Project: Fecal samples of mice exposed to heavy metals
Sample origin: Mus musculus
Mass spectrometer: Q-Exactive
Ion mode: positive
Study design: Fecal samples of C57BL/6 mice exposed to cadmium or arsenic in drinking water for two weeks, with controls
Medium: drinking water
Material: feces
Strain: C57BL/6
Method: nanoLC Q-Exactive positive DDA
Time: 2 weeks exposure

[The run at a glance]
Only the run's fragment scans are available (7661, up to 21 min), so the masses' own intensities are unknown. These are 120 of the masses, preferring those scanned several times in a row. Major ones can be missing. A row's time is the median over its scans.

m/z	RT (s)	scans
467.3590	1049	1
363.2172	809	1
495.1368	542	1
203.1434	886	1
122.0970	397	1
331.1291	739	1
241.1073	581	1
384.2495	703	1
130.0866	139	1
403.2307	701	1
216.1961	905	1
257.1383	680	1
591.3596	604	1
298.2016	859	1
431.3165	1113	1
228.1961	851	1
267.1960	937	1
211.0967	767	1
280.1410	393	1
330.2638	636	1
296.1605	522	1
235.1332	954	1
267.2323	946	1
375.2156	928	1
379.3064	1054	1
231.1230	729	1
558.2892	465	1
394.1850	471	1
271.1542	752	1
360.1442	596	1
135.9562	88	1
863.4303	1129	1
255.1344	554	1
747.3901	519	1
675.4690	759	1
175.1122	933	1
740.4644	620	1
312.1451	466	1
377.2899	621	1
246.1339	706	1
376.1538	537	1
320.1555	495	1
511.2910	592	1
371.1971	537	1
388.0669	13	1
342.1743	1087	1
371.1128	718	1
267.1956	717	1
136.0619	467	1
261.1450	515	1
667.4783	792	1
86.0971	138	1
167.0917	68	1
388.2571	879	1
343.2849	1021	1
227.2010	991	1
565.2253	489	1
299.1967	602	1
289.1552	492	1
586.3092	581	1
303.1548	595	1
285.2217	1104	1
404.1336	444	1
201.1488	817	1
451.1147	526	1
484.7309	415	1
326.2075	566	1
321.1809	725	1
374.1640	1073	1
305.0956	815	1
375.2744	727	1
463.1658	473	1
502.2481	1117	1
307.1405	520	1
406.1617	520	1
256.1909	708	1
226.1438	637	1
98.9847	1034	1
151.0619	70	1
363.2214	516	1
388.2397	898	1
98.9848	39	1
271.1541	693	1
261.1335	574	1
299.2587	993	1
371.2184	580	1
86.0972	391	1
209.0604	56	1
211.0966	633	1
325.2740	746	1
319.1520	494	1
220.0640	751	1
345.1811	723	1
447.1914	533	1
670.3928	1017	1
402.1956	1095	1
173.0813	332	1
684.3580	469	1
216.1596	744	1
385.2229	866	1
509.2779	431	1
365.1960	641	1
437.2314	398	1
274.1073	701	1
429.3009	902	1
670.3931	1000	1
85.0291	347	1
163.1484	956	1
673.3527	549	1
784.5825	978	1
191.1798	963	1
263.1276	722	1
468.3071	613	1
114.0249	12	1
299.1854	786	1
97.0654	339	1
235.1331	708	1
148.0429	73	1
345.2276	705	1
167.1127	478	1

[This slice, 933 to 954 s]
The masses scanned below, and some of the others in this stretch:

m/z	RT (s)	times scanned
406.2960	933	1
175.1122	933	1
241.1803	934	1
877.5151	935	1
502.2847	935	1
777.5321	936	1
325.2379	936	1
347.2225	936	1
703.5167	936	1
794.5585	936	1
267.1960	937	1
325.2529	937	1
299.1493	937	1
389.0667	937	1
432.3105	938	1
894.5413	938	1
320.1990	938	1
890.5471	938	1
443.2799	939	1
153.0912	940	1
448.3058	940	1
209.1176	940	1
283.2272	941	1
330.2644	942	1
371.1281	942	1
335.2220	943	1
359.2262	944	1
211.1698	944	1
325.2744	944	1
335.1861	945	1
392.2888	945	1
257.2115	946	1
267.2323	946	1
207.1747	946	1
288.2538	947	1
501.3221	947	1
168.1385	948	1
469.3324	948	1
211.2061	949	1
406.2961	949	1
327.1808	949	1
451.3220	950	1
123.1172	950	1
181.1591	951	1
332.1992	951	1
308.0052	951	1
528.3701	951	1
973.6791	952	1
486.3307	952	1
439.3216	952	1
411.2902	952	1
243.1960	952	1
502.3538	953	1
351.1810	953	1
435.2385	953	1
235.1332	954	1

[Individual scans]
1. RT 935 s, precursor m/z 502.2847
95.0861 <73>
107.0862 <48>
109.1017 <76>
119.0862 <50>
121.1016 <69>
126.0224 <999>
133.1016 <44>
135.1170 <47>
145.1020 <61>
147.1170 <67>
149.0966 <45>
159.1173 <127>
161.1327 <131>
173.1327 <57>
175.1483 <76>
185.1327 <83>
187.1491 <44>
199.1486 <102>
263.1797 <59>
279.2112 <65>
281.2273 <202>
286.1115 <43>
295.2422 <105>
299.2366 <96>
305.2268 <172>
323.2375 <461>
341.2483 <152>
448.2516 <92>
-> Ion C25H44NO7S+, likely [M+H]+ of C25H43NO7S; structure open. Confidence 0.95. Class: Steroids and steroid derivatives.
Peaks:
95.0861 = C7H11+
107.0862 = C8H11+
109.1017 = C8H13+
119.0862 = C9H11+
121.1016 = C9H13+
126.0224 = C2H8NO3S+
133.1016 = C10H13+
135.1170 = C10H15+
145.1020 = C11H13+
147.1170 = C11H15+
149.0966 = C10H13O+
159.1173 = C12H15+
161.1327 = C12H17+
173.1327 = C13H17+
175.1483 = C13H19+
185.1327 = C14H17+
187.1491 = C14H19+
199.1486 = C15H19+
263.1797 = C20H23+
286.1115 = C13H20NO4S+
295.2422 = C22H31+
305.2268 = C23H29+
323.2375 = C23H31O+
341.2483 = C23H33O2+
Ranked candidates for C25H43NO7S [M+H]+:
12% CC(CC(=O)NCCS(=O)(=O)O)C1CCC2C3C(O)C(O)C4CC(O)CCC4(C)C3CCC12C (in silico)
88% something else

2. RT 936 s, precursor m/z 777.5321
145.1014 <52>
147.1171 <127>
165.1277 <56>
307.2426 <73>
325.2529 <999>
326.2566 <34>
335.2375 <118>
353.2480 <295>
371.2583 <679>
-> Composition C48H73O8+; not identified further. Confidence 1.00. Class: Steroids and steroid derivatives.
Peaks:
145.1014 = C11H13+
147.1171 = C11H15+
165.1277 = C11H17O+
307.2426 = C23H31+
325.2529 = C23H33O+
335.2375 = C24H31O+
353.2480 = C24H33O2+
371.2583 = C24H35O3+

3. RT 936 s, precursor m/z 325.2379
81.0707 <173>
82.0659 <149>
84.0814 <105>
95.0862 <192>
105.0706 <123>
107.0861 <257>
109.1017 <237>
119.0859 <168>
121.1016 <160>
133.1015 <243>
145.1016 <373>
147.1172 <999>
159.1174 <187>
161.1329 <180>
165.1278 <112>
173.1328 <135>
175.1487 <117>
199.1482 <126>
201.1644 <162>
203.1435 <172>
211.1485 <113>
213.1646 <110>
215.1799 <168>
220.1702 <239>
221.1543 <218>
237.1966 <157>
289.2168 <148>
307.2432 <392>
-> Precursor loses 2 H2O to 289.2168. Small ions: 161.1329 C12H17+, 147.1172 C11H15+, 133.1015 C10H13+, 121.1016 C9H13+, 119.0859 C9H11+, 109.1017 C8H13+, 107.0861 C8H11+, 105.0706 C8H9+, 95.0862 C7H11+, 84.0814 C5H10N+, 82.0659 C5H8N+, 81.0707 C6H9+.

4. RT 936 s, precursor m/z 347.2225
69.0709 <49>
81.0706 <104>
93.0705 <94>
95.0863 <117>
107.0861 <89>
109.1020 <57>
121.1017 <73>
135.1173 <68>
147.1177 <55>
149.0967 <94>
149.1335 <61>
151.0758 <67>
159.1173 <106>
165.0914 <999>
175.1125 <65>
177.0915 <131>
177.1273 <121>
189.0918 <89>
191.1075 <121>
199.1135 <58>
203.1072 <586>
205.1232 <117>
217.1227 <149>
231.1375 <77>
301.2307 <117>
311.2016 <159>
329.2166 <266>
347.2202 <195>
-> Ion C21H31O4+, likely [M+H]+ of C21H30O4; structure open. Confidence 0.96.
Peaks:
69.0709 = C5H9+
81.0706 = C6H9+
93.0705 = C7H9+
95.0863 = C7H11+
107.0861 = C8H11+
109.1020 = C8H13+
121.1017 = C9H13+
135.1173 = C10H15+
147.1177 = C11H15+
149.0967 = C10H13O+ (loss of C11H18O3)
149.1335 = C11H17+ (loss of C10H14O4)
151.0758 = C9H11O2+ (loss of C12H20O2)
159.1173 = C12H15+ (loss of C9H16O4)
165.0914 = C10H13O2+ (loss of C11H18O2)
175.1125 = C12H15O+ (loss of C9H16O3)
177.0915 = C11H13O2+ (loss of C10H18O2)
177.1273 = C12H17O+ (loss of C9H14O3)
189.0918 = C12H13O2+ (loss of C9H18O2)
191.1075 = C12H15O2+ (loss of C9H16O2)
199.1135 = C14H15O+ (loss of C7H16O3)
203.1072 = C13H15O2+ (loss of C8H16O2)
205.1232 = C13H17O2+ (loss of C8H14O2)
217.1227 = C14H17O2+ (loss of C7H14O2)
311.2016 = C21H27O2+ (loss of 2 H2O)
347.2202 = C21H31O4+ (precursor)
Ranked candidates for C21H30O4 [M+H]+:
13% Cc1c(C)c2c(c(C)c1O)C=CC(C)(CCCC(C)CCC(=O)O)O2 (in silico)
87% something else

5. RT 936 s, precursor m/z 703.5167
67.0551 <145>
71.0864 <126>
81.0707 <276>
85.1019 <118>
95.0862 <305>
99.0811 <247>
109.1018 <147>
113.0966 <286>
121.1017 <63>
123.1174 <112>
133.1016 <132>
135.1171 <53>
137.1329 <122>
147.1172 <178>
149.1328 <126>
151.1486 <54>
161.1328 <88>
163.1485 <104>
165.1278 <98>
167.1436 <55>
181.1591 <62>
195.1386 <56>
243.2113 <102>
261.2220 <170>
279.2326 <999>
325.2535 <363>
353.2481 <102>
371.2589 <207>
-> Formula candidates: C42H71O8+, score 0.73. The first would be C42H70O8 as [M+H]+. If C42H71O8+: assigned ions: 371.2589 C24H35O3+, 353.2481 C24H33O2+, 325.2535 C23H33O+, 279.2326 C18H31O2+, 261.2220 C18H29O+, 243.2113 C18H27+, 195.1386 C12H19O2+, 181.1591 C12H21O+, 167.1436 C11H19O+, 165.1278 C11H17O+, 163.1485 C12H19+, 161.1328 C12H17+, 151.1486 C11H19+, 149.1328 C11H17+, 147.1172 C11H15+, 137.1329 C10H17+, 135.1171 C10H15+, 133.1016 C10H13+, 123.1174 C9H15+, 121.1017 C9H13+, 113.0966 C7H13O+, 109.1018 C8H13+, 99.0811 C6H11O+, 95.0862 C7H11+, 85.1019 C6H13+, 81.0707 C6H9+, 71.0864 C5H11+, 67.0551 C5H7+.

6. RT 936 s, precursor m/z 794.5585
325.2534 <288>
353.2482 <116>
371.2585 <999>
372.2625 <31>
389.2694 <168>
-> [2M+NH4]+ of C24H36O4; best candidate, uncertain: 3,12-Diketocholanic acid, CC(CCC(=O)O)C1CCC2C3CCC4CC(=O)CCC4(C)C3CC(=O)C12C. Confidence 0.62. Class: Steroids and steroid derivatives. Another ion of the same compound would help confirm this.
Peaks:
325.2534 = C23H33O+
353.2482 = C24H33O2+
371.2585 = C24H35O3+
389.2694 = C24H37O4+

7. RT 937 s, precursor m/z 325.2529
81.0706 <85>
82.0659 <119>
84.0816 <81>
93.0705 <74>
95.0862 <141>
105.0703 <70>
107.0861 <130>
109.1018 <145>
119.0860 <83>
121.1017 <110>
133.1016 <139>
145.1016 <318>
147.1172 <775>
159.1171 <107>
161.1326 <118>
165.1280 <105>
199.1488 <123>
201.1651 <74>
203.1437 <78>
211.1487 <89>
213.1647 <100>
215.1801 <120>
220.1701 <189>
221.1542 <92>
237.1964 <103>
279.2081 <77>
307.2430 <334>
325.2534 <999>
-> Formula only (level 4): ion C23H33O+; adduct uncertain.
Peaks:
81.0706 = C6H9+
93.0705 = C7H9+
95.0862 = C7H11+
105.0703 = C8H9+
107.0861 = C8H11+
109.1018 = C8H13+
119.0860 = C9H11+
121.1017 = C9H13+
133.1016 = C10H13+ (loss of C13H20O)
145.1016 = C11H13+ (loss of C12H20O)
147.1172 = C11H15+ (loss of C12H18O)
159.1171 = C12H15+ (loss of C11H18O)
161.1326 = C12H17+ (loss of C11H16O)
165.1280 = C11H17O+ (loss of C12H16)
199.1488 = C15H19+ (loss of C8H14O)
201.1651 = C15H21+ (loss of C8H12O)
203.1437 = C14H19O+ (loss of C9H14)
211.1487 = C16H19+ (loss of C7H14O)
213.1647 = C16H21+ (loss of C7H12O)
215.1801 = C16H23+ (loss of C7H10O)
307.2430 = C23H31+ (loss of H2O)
325.2534 = C23H33O+ (precursor)

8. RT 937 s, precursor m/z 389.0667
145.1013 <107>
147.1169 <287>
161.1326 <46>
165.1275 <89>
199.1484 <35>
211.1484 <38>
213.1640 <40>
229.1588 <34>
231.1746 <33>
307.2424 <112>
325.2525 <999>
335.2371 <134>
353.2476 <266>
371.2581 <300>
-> Small ions: 147.1169 C11H15+, 145.1013 C11H13+.

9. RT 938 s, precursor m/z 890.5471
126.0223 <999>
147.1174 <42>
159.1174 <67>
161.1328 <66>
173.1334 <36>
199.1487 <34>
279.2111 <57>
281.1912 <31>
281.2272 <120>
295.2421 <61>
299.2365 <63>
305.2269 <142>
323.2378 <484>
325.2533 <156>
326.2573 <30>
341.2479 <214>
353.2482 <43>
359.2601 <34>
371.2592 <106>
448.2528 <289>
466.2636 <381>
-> Small ions: 161.1328 C12H17+, 159.1174 C12H15+.

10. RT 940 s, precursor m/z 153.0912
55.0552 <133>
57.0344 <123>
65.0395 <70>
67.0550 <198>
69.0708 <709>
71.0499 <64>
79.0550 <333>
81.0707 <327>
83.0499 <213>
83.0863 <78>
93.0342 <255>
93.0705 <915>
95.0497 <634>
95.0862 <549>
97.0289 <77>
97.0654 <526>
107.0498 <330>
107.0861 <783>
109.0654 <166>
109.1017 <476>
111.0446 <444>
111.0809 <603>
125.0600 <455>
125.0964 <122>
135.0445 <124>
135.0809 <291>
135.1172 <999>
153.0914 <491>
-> Ion C9H13O2+, likely [M+H]+ of C9H12O2; structure open. Confidence 0.75.
Peaks:
55.0552 = C4H7+ (loss of C5H6O2)
57.0344 = C3H5O+ (loss of C6H8O)
65.0395 = C5H5+ (loss of C4H8O2)
67.0550 = C5H7+ (loss of C4H6O2)
69.0708 = C5H9+ (loss of C4H4O2)
71.0499 = C4H7O+ (loss of C5H6O)
79.0550 = C6H7+ (loss of C3H6O2)
81.0707 = C6H9+ (loss of C3H4O2)
83.0499 = C5H7O+ (loss of C4H6O)
83.0863 = C6H11+ (loss of C3H2O2)
93.0342 = C6H5O+ (loss of C3H8O)
93.0705 = C7H9+ (loss of C2H4O2)
95.0497 = C6H7O+ (loss of C3H6O)
95.0862 = C7H11+ (loss of C2H2O2)
97.0289 = C5H5O2+ (loss of C4H8)
97.0654 = C6H9O+ (loss of C3H4O)
107.0498 = C7H7O+ (loss of C2H6O)
107.0861 = C8H11+ (loss of CH2O2)
109.0654 = C7H9O+ (loss of C2H4O)
109.1017 = C8H13+ (loss of CO2)
111.0446 = C6H7O2+ (loss of C3H6)
111.0809 = C7H11O+ (loss of C2H2O)
125.0600 = C7H9O2+ (loss of C2H4)
125.0964 = C8H13O+ (loss of CO)
135.0809 = C9H11O+ (loss of H2O)
153.0914 = C9H13O2+ (precursor)

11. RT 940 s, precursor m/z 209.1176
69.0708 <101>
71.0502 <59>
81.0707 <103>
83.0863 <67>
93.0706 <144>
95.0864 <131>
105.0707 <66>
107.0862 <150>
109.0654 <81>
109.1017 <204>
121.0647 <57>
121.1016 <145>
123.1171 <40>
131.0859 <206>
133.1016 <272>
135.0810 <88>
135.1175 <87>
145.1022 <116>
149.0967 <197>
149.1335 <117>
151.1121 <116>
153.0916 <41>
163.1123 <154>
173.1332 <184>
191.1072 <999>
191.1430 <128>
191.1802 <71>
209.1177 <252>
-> Composition C12H17O3+; not identified further. A better scan would help confirm this. Confidence 0.97.
Peaks:
69.0708 = C5H9+ (loss of C7H8O3)
71.0502 = C4H7O+ (loss of C8H10O2)
81.0707 = C6H9+ (loss of C6H8O3)
83.0863 = C6H11+ (loss of C6H6O3)
93.0706 = C7H9+ (loss of C5H8O3)
95.0864 = C7H11+ (loss of C5H6O3)
105.0707 = C8H9+ (loss of C4H8O3)
107.0862 = C8H11+ (loss of C4H6O3)
109.0654 = C7H9O+ (loss of C5H8O2)
109.1017 = C8H13+ (loss of C4H4O3)
121.0647 = C8H9O+ (loss of C4H8O2)
121.1016 = C9H13+ (loss of C3H4O3)
123.1171 = C9H15+ (loss of C3H2O3)
131.0859 = C10H11+ (loss of C2H6O3)
133.1016 = C10H13+ (loss of C2H4O3)
135.0810 = C9H11O+ (loss of C3H6O2)
135.1175 = C10H15+ (loss of C2H2O3)
145.1022 = C11H13+ (loss of CH2O2 + H2O)
149.0967 = C10H13O+ (loss of C2H4O2)
151.1121 = C10H15O+ (loss of C2H2O2)
153.0916 = C9H13O2+ (loss of C3H4O)
163.1123 = C11H15O+ (loss of CH2O2)
191.1072 = C12H15O2+ (loss of H2O)
209.1177 = C12H17O3+ (precursor)

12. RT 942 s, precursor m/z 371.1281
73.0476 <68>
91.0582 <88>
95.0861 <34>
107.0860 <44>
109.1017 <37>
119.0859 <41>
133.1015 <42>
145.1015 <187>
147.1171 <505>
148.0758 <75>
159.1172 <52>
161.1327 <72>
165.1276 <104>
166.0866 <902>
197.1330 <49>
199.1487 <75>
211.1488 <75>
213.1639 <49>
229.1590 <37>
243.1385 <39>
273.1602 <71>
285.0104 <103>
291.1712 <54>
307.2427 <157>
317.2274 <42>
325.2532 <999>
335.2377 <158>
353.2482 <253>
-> Small ions: 161.1327 C12H17+, 159.1172 C12H15+, 147.1171 C11H15+, 145.1015 C11H13+.

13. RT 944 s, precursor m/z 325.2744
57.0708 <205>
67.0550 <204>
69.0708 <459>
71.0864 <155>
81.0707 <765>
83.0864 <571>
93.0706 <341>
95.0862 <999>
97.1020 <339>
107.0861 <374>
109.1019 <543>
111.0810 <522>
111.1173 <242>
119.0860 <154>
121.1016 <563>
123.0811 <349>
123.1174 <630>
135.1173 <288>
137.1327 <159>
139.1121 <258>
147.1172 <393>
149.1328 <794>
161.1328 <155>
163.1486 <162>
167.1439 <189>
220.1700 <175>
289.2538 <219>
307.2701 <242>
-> Precursor loses 2 H2O to 289.2538. Small ions: 167.1439 C11H19O+, 163.1486 C12H19+, 149.1328 C11H17+, 137.1327 C10H17+, 135.1173 C10H15+, 123.1174 C9H15+, 123.0811 C8H11O+, 121.1016 C9H13+, 119.0860 C9H11+, 111.1173 C8H15+, 111.0810 C7H11O+, 109.1019 C8H13+, 107.0861 C8H11+, 97.1020 C7H13+, 95.0862 C7H11+, 93.0706 C7H9+, 83.0864 C6H11+, 81.0707 C6H9+, 71.0864 C5H11+, 69.0708 C5H9+, 67.0550 C5H7+, 57.0708 C4H9+.

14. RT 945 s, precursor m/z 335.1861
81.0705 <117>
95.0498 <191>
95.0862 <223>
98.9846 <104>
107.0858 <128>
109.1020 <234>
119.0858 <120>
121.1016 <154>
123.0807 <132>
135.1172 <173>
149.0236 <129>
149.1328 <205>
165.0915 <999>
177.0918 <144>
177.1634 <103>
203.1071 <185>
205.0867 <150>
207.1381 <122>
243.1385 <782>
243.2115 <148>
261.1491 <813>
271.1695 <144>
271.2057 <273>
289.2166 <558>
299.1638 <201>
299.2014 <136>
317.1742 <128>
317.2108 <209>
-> Ion C19H27O5+, likely [M+H]+ of C19H26O5; structure open. Confidence 0.85.
Peaks:
81.0705 = C6H9+
95.0498 = C6H7O+
95.0862 = C7H11+
107.0858 = C8H11+
109.1020 = C8H13+
119.0858 = C9H11+
121.1016 = C9H13+
123.0807 = C8H11O+
135.1172 = C10H15+
149.0236 = C8H5O3+ (loss of C11H22O2)
149.1328 = C11H17+ (loss of C8H10O5)
165.0915 = C10H13O2+ (loss of C9H14O3)
177.0918 = C11H13O2+ (loss of C8H14O3)
203.1071 = C13H15O2+ (loss of C6H12O3)
205.0867 = C12H13O3+ (loss of C7H14O2)
207.1381 = C13H19O2+ (loss of C6H8O3)
243.1385 = C16H19O2+ (loss of C3H8O3)
261.1491 = C16H21O3+ (loss of C3H6O2)
271.1695 = C18H23O2+ (loss of CH2O2 + H2O)
Ranked candidates for C19H26O5 [M+H]+:
14% Cc1c(C)c2c(c(C)c1O)CCC(C)(CCC(=O)C(C)C(=O)O)O2 (in silico)
5% C=C(CC(=O)Oc1c(C)c(C)c2c(c1C)CCC(C)(CC)O2)OO
81% something else

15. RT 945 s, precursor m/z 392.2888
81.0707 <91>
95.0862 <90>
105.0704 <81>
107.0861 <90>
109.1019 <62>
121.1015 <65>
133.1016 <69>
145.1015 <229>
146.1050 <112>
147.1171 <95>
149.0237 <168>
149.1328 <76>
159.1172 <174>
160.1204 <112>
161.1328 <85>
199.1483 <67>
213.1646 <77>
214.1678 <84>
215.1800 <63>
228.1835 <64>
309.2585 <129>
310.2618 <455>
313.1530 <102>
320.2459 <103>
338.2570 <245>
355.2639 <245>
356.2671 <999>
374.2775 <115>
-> Composition C24H39O4+; not identified further. What was isolated is the M+1 isotope of that ion.

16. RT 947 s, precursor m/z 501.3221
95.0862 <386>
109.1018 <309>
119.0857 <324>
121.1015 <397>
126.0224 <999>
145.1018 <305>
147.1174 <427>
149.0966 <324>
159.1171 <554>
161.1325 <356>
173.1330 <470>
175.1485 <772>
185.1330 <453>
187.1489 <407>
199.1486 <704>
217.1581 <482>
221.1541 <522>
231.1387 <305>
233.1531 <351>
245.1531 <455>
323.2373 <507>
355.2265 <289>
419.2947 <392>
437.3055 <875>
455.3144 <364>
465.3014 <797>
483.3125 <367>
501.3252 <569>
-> Composition C30H45O6+; not identified further. Confidence 1.00.
Peaks:
95.0862 = C7H11+
109.1018 = C8H13+
119.0857 = C9H11+
121.1015 = C9H13+
145.1018 = C11H13+
147.1174 = C11H15+
149.0966 = C10H13O+
159.1171 = C12H15+
161.1325 = C12H17+
173.1330 = C13H17+
175.1485 = C13H19+
185.1330 = C14H17+
187.1489 = C14H19+
199.1486 = C15H19+
221.1541 = C14H21O2+
231.1387 = C15H19O2+
323.2373 = C23H31O+ (loss of C7H14O5)
355.2265 = C23H31O3+ (loss of C7H14O3)
419.2947 = C29H39O2+
437.3055 = C29H41O3+ (loss of CH2O2 + H2O)
465.3014 = C30H41O4+ (loss of 2 H2O)
483.3125 = C30H43O5+ (loss of H2O)
501.3252 = C30H45O6+ (precursor)

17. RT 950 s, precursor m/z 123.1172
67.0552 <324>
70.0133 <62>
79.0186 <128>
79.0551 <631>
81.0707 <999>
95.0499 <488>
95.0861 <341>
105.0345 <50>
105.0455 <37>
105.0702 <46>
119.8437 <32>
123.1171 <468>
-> Composition C9H15+; not identified further. A better scan would help confirm this. Confidence 0.96.
Peaks:
67.0552 = C5H7+ (loss of C4H8)
79.0551 = C6H7+ (loss of C3H8)
81.0707 = C6H9+ (loss of C3H6)
95.0861 = C7H11+ (loss of C2H4)
123.1171 = C9H15+ (precursor)

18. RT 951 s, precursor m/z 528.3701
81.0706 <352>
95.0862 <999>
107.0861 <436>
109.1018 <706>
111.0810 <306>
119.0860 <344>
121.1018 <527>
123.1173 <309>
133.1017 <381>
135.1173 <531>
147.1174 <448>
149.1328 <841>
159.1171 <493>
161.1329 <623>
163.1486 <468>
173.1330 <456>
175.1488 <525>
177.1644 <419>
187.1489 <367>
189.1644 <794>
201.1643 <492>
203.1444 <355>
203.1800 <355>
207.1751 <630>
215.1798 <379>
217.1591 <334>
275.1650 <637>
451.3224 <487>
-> Ion C32H50NO5+, likely [M+NH4]+ of C32H46O5; structure open. Confidence 0.76.
Peaks:
81.0706 = C6H9+
95.0862 = C7H11+
107.0861 = C8H11+
109.1018 = C8H13+
111.0810 = C7H11O+
119.0860 = C9H11+
121.1018 = C9H13+
123.1173 = C9H15+
133.1017 = C10H13+
135.1173 = C10H15+
147.1174 = C11H15+
149.1328 = C11H17+
159.1171 = C12H15+
161.1329 = C12H17+
163.1486 = C12H19+
173.1330 = C13H17+
175.1488 = C13H19+
177.1644 = C13H21+
187.1489 = C14H19+
189.1644 = C14H21+
201.1643 = C15H21+
203.1444 = C14H19O+
203.1800 = C15H23+
207.1751 = C14H23O+
215.1798 = C16H23+
217.1591 = C15H21O+
275.1650 = C17H23O3+
451.3224 = C30H43O3+ (loss of C2H7NO2)

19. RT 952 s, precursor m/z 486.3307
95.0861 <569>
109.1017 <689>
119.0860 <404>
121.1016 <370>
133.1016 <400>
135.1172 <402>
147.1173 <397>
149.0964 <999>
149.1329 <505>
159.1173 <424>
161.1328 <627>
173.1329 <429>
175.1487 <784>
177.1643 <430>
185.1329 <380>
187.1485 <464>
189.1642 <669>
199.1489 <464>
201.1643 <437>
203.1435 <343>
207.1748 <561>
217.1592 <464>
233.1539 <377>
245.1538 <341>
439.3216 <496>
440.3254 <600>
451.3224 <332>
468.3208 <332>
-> Composition C30H45O5+; not identified further. What was isolated is the M+1 isotope of that ion. Confidence 0.91.

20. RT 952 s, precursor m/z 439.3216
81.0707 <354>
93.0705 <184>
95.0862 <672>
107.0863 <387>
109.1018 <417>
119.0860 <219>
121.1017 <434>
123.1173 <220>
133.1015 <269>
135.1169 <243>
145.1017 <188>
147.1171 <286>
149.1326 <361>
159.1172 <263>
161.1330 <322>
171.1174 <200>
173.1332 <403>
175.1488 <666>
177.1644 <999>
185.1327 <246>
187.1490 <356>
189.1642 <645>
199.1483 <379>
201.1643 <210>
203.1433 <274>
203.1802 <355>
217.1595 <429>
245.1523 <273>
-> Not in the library, but it fragments like Betulonic acid (C=C(C)C1CCC2(C(=O)O)CCC3(C)C(CCC4C5(C)CCC(=O)C(C)(C)C5CCC43C)C12) offset by -16.0313 = -CH4. So [M+H]+ of C29H42O3. The link is tentative.
Peaks:
81.0707 = C6H9+
93.0705 = C7H9+
95.0862 = C7H11+
107.0863 = C8H11+
109.1018 = C8H13+
119.0860 = C9H11+
121.1017 = C9H13+
123.1173 = C9H15+
133.1015 = C10H13+
135.1169 = C10H15+
145.1017 = C11H13+
147.1171 = C11H15+
149.1326 = C11H17+
159.1172 = C12H15+
161.1330 = C12H17+
171.1174 = C13H15+
173.1332 = C13H17+
175.1488 = C13H19+
177.1644 = C13H21+
185.1327 = C14H17+
187.1490 = C14H19+
189.1642 = C14H21+
199.1483 = C15H19+
201.1643 = C15H21+
203.1802 = C15H23+

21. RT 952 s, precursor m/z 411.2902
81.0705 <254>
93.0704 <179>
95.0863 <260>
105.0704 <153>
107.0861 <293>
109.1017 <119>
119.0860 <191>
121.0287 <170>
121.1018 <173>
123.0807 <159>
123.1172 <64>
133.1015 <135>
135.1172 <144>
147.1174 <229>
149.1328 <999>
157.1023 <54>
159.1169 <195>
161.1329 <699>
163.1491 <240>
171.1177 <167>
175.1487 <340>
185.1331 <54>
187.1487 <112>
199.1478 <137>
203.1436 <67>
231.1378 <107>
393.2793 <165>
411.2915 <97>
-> Composition C27H39O3+; not identified further. Confidence 1.00.
Peaks:
81.0705 = C6H9+
93.0704 = C7H9+
95.0863 = C7H11+
105.0704 = C8H9+
107.0861 = C8H11+
109.1017 = C8H13+
119.0860 = C9H11+
121.0287 = C7H5O2+
121.1018 = C9H13+
123.0807 = C8H11O+
123.1172 = C9H15+
133.1015 = C10H13+
135.1172 = C10H15+
147.1174 = C11H15+
149.1328 = C11H17+
157.1023 = C12H13+
159.1169 = C12H15+
161.1329 = C12H17+
163.1491 = C12H19+
171.1177 = C13H15+
175.1487 = C13H19+
185.1331 = C14H17+
187.1487 = C14H19+
203.1436 = C14H19O+
231.1378 = C15H19O2+ (loss of C12H20O)
393.2793 = C27H37O2+ (loss of H2O)
411.2915 = C27H39O3+ (precursor)

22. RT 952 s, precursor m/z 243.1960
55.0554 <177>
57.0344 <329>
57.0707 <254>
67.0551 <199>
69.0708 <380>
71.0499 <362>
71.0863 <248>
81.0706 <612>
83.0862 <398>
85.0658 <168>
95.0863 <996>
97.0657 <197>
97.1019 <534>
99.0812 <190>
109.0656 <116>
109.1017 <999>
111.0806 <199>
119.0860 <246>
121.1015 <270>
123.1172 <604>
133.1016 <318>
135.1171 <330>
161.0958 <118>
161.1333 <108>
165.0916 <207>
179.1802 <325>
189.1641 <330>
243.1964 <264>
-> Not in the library, but it fragments like FA 18:2;O offset by -54.0470 = -C4H6. Likely C14H26O3, observed as [M+H]+. The link is tentative.
Peaks:
55.0554 = C4H7+ (loss of C10H20O3)
57.0344 = C3H5O+ (loss of C11H22O2)
57.0707 = C4H9+ (loss of C10H18O3)
67.0551 = C5H7+ (loss of C9H20O3)
69.0708 = C5H9+ (loss of C9H18O3)
71.0499 = C4H7O+ (loss of C10H20O2)
71.0863 = C5H11+ (loss of C9H16O3)
81.0706 = C6H9+ (loss of C8H18O3)
83.0862 = C6H11+ (loss of C8H16O3)
85.0658 = C5H9O+ (loss of C9H18O2)
95.0863 = C7H11+ (loss of C7H16O3)
97.0657 = C6H9O+ (loss of C8H18O2)
97.1019 = C7H13+ (loss of C7H14O3)
99.0812 = C6H11O+ (loss of C8H16O2)
109.1017 = C8H13+ (loss of C6H14O3)
111.0806 = C7H11O+ (loss of C7H16O2)
119.0860 = C9H11+
121.1015 = C9H13+
123.1172 = C9H15+ (loss of C5H12O3)
133.1016 = C10H13+
161.1333 = C12H17+
189.1641 = C14H21+ (loss of 3 H2O)
243.1964 = C14H27O3+ (precursor)

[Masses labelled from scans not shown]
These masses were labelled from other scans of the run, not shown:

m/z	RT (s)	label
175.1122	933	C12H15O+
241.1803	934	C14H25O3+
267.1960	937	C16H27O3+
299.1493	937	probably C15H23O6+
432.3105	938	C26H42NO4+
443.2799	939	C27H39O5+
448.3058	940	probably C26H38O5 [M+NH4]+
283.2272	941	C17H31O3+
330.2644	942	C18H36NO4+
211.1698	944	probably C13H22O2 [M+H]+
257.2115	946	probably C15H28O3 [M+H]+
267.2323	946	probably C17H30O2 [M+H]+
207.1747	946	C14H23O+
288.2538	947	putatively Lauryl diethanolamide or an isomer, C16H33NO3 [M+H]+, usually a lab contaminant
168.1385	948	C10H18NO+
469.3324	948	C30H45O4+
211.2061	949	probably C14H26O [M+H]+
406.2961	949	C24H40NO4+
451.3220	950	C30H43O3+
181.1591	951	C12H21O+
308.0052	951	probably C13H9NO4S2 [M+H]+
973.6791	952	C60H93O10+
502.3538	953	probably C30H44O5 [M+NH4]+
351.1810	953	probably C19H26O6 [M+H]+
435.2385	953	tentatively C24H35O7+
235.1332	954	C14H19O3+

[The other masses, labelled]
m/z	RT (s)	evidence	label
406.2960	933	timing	probably [M+NH4]+ of the molecule that gives 794.5585 (tentatively 3,12-Diketocholanic acid)
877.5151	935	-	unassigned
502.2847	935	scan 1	probably C25H43NO7S [M+H]+
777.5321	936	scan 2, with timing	probably [2M+H]+ of the molecule that gives 794.5585 (tentatively 3,12-Diketocholanic acid)
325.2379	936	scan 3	unassigned
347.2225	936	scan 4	probably C21H30O4 [M+H]+
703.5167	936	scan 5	unassigned
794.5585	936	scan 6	tentatively 3,12-Diketocholanic acid, C24H36O4 [2M+NH4]+
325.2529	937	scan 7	C23H33O+
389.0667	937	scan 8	unassigned
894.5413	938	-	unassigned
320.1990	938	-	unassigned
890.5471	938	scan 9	unassigned
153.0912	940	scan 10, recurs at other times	probably C9H12O2 [M+H]+ (perhaps background, or a peak's tail)
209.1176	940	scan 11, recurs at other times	probably C12H17O3+ (perhaps background, or a peak's tail)
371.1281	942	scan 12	unassigned
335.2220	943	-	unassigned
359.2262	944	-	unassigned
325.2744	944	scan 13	unassigned
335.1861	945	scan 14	probably C19H26O5 [M+H]+
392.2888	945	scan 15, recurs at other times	perhaps an isotope peak of C24H39O4+ (perhaps background, or a peak's tail)
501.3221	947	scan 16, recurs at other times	C30H45O6+ (perhaps background, or a peak's tail)
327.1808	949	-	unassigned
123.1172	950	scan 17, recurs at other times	probably C9H15+ (perhaps background, or a peak's tail)
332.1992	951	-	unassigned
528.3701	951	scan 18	probably C32H46O5 [M+NH4]+
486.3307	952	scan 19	perhaps an isotope peak of C30H45O5+
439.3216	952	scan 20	probably C29H42O3 [M+H]+
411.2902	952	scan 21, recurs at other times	C27H39O3+ (perhaps background, or a peak's tail)
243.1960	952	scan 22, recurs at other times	probably C14H26O3 [M+H]+ (perhaps background, or a peak's tail)

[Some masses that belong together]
- At 936 s, 3 masses probably come from one molecule, tentatively 3,12-Diketocholanic acid (C24H36O4): 794.5585 [2M+NH4]+, 406.2960 [M+NH4]+ and 777.5321 [2M+H]+.